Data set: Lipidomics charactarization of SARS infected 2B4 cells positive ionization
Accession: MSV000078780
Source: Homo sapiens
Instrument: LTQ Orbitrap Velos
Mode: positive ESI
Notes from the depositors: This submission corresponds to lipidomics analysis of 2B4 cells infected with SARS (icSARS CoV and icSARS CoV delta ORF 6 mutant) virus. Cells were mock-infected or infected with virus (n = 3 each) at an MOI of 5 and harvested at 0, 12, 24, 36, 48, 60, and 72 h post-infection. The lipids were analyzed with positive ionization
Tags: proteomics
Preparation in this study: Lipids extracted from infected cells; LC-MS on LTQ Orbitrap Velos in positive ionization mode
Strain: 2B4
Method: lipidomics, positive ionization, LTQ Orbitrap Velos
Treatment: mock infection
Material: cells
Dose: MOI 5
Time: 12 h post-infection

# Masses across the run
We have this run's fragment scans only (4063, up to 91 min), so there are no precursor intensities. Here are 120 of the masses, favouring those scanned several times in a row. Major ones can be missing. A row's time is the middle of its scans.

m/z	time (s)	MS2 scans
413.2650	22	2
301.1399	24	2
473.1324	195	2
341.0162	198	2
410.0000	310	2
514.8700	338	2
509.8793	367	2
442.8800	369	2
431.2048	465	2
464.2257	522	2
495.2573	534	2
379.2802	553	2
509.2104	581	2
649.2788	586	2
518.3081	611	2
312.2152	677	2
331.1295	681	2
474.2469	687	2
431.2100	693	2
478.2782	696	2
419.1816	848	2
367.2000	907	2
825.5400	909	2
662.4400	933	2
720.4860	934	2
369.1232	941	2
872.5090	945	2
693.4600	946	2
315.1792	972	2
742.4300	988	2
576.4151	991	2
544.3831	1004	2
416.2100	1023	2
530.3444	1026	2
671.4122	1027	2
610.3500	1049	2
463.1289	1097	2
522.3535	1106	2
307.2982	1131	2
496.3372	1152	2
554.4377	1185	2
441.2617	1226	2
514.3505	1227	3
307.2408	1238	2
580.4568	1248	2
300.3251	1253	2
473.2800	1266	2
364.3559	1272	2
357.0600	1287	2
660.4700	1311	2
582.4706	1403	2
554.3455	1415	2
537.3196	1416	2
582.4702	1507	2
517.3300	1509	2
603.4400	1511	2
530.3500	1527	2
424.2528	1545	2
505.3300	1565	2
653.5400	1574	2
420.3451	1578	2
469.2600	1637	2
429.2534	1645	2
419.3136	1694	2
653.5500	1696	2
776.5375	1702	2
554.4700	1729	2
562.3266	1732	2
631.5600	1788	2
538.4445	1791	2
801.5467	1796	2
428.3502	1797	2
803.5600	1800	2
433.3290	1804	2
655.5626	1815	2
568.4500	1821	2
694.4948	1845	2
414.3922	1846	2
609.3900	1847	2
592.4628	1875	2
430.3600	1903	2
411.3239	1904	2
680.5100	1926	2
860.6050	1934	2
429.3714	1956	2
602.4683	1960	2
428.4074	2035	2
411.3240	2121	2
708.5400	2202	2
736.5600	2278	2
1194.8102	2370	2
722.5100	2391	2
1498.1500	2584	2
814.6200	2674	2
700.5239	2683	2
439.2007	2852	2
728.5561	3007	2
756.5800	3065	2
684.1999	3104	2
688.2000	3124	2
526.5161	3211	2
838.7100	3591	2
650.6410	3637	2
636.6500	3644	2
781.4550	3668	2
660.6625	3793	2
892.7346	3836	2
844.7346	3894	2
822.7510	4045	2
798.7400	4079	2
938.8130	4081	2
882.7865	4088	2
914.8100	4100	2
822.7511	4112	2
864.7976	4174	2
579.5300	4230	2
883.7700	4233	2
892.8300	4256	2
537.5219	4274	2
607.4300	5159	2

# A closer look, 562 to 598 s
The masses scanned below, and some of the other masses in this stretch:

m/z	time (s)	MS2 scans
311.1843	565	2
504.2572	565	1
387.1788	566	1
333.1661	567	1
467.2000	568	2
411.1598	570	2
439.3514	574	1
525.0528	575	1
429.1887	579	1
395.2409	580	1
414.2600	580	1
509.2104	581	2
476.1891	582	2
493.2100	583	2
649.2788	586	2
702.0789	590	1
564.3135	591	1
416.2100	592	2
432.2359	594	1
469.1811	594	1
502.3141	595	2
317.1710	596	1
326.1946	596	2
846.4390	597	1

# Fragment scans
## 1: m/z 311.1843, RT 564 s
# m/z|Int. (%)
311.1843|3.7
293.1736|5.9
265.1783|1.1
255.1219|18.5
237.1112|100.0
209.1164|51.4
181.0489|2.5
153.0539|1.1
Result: Neutral losses: C4H8 to 255.1219. Fragment formulas: 293.1736 C17H25O4+, 255.1219 C13H19O5+, 237.1112 C13H17O4+, 209.1164 C12H17O3+. Ion C17H27O5+, likely [M+H]+ of C17H26O5; structure open. Confidence 0.83.

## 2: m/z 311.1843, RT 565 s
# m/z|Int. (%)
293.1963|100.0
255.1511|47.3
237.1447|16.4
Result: Tentative composition C17H27O5+. This scan alone may not settle the call. Some main peaks are unassigned, so the spectrum may be mixed.

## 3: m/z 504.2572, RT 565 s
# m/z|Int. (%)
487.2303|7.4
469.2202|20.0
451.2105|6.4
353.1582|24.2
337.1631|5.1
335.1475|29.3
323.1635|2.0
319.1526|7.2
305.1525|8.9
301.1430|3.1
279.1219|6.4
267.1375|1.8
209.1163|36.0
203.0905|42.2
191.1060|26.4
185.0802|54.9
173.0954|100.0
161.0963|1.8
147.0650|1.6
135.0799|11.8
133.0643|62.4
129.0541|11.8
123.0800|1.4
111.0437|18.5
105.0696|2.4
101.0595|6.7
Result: Peaks explained: 173.0954 C12H13O+, 133.0643 C9H9O+. Ion C27H38NO8+, likely [M+NH4]+ of C27H34O8; structure open. Confidence 0.98.
Ranked candidates for C27H34O8 [M+NH4]+:
- CC(C)(c1ccc(OCC(O)COC(=O)CCCCC(=O)O)cc1)c1ccc(OCC2CO2)cc1 (in silico), p=18%
- something else, p=82%

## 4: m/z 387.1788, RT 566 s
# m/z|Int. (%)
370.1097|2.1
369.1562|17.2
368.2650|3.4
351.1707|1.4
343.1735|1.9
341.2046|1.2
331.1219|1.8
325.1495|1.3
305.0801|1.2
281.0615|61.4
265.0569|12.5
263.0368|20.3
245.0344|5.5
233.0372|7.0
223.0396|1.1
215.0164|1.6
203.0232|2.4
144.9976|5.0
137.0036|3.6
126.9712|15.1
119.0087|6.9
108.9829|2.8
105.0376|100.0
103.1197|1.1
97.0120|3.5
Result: Tentative composition C22H27O6+. This scan alone may not settle the call. Some main peaks are unassigned, so the spectrum may be mixed.

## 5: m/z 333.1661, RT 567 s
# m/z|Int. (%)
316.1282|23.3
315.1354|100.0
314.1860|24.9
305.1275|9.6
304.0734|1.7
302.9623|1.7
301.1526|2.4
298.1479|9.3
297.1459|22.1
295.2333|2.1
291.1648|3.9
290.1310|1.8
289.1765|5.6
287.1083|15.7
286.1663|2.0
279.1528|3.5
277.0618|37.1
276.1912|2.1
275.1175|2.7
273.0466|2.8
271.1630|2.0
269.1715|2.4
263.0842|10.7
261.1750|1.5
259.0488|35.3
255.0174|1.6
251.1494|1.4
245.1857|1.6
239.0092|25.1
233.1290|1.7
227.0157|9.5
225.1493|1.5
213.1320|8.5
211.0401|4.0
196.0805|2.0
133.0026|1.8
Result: Comes out with scan 1, and the two masses fit one molecule, C17H26O5, as [M+H]+ there and [M+Na]+ here. The ion is then C17H26NaO5+.

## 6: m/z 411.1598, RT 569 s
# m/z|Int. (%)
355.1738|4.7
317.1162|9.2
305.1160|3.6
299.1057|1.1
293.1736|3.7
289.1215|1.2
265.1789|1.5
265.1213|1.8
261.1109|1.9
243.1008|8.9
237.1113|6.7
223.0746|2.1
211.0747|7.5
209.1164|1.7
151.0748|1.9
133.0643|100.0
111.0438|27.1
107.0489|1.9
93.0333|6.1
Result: By mass alone: 111.0438 C6H7O2+, 93.0333 C6H5O+. Ranked ion formulas (unconfirmed): C24H27O4S+ 0.49.

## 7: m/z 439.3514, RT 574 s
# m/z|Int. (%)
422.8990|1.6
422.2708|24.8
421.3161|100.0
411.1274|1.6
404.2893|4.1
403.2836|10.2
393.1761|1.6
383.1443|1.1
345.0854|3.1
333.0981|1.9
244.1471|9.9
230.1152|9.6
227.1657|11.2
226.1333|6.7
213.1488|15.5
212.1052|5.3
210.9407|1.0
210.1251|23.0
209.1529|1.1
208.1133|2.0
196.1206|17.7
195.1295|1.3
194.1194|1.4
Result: Tentative composition C25H47N2O4+. This scan alone may not settle the call. Confidence 0.75.

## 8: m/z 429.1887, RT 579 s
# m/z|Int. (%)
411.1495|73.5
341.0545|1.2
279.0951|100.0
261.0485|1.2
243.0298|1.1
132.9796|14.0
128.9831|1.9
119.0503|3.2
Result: Ion formula C24H29O7+; adduct and structure open. This scan alone may not settle the call. Some main peaks are unassigned, so the spectrum may be mixed.

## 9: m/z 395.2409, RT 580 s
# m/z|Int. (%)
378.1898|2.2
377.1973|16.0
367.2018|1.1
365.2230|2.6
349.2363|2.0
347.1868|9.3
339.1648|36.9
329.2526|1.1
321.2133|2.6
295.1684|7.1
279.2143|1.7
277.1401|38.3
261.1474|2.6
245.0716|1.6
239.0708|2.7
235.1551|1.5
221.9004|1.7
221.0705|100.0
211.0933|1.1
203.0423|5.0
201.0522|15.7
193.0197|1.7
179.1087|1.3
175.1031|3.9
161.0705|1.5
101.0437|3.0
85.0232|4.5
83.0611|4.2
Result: Tentative composition C22H35O6+. Another ion of the same compound would help confirm this. Some main peaks are unassigned, so the spectrum may be mixed.

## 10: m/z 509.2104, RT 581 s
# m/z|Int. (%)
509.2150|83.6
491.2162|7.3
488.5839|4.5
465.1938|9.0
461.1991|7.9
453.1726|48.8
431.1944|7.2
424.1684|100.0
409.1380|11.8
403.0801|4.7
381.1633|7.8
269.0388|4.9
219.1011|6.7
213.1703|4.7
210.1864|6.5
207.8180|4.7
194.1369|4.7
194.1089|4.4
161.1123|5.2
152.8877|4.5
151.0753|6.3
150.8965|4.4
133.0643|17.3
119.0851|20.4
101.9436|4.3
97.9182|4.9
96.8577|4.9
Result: By mass alone: 151.0753 C9H11O2+, 119.0851 C9H11+.

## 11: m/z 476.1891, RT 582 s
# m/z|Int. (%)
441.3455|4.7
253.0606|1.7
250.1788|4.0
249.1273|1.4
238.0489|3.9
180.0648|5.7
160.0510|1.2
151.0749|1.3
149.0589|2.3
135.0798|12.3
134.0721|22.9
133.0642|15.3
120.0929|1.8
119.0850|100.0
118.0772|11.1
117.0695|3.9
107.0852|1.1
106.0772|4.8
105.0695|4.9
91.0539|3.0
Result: Tentative composition C24H30NO9+. Another ion of the same compound would help confirm this. Confidence 0.58.

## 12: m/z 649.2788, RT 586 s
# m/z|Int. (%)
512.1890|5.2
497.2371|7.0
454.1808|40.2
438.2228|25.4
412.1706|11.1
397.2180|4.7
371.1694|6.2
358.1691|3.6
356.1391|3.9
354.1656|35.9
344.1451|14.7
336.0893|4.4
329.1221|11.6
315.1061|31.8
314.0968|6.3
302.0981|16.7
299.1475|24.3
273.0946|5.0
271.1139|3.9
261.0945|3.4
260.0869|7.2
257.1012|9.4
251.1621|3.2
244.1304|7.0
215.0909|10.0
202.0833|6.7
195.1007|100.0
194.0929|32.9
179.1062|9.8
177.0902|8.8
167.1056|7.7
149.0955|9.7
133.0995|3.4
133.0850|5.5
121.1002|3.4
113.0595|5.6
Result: By mass alone: 149.0955 C10H13O+, 113.0595 C6H9O2+. Ranked ion formulas (unconfirmed): C28H45N2O15+ 0.15.

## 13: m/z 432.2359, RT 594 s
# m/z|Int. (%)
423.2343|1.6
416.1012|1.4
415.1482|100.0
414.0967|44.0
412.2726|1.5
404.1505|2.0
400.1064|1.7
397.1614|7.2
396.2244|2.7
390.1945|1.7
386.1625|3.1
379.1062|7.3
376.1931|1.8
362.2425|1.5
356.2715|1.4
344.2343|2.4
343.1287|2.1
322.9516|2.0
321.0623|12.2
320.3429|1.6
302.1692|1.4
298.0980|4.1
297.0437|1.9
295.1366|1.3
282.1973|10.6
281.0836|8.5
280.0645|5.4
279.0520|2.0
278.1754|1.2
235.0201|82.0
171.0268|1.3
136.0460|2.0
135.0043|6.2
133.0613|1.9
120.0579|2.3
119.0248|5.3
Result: Tentative composition C24H34NO6+. This scan alone may not settle the call. Some main peaks are unassigned, so the spectrum may be mixed.

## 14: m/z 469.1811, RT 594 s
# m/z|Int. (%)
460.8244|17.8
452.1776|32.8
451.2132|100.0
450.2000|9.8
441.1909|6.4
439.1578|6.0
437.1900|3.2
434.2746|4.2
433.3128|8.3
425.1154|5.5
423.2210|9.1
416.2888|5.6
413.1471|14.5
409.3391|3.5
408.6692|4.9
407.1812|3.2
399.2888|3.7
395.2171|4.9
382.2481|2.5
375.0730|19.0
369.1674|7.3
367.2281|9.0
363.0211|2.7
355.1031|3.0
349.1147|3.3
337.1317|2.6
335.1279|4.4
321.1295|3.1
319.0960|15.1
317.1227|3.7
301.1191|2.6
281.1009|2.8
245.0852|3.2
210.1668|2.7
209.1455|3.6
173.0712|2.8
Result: Tentative composition C24H30NaO8+.

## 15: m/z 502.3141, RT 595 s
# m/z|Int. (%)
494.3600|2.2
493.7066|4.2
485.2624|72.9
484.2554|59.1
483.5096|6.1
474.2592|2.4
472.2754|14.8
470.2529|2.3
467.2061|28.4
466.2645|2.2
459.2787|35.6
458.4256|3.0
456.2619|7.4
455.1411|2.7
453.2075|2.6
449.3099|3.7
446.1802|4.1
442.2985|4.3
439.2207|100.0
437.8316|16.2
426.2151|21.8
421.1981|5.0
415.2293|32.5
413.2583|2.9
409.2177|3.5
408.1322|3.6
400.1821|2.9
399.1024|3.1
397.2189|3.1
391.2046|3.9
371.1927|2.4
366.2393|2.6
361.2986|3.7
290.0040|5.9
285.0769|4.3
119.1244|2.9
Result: Ion formula C29H44NO6+; adduct and structure open. This scan alone may not settle the call. Some main peaks are unassigned, so the spectrum may be mixed.

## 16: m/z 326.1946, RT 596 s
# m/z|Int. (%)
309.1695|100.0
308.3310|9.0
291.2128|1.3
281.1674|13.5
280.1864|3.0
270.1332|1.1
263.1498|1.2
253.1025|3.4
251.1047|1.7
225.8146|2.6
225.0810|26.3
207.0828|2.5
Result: Neutral losses: NH3 to 309.1695. Ion C17H28NO5+, likely [M+NH4]+ of C17H24O5; structure open. This scan alone may not settle the call. Confidence 0.91.

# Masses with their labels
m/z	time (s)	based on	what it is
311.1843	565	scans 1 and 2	probably C17H26O5 [M+H]+
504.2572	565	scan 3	probably C27H34O8 [M+NH4]+
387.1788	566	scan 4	tentatively C22H27O6+ (the spectrum may be mixed)
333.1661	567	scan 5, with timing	probably [M+Na]+ of the molecule that gives 311.1843 (C17H26O5)
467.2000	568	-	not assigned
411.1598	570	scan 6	not assigned
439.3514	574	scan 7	tentatively C25H47N2O4+
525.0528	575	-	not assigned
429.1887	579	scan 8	probably C24H29O7+ (the spectrum may be mixed)
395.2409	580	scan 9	tentatively C22H35O6+ (the spectrum may be mixed)
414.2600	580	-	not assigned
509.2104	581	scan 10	not assigned
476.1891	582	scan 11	tentatively C24H30NO9+
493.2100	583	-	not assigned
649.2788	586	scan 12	not assigned
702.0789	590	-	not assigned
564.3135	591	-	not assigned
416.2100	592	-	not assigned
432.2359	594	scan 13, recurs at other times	tentatively C24H34NO6+ (the spectrum may be mixed) (perhaps background, or a peak's tail)
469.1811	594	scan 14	tentatively C24H30NaO8+
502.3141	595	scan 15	probably C29H44NO6+ (the spectrum may be mixed)
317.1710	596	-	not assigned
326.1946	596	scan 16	probably C17H24O5 [M+NH4]+
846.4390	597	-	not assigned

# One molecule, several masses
- At 565 s, 2 masses probably come from one molecule, C17H26O5: 311.1843 [M+H]+ and 333.1661 [M+Na]+.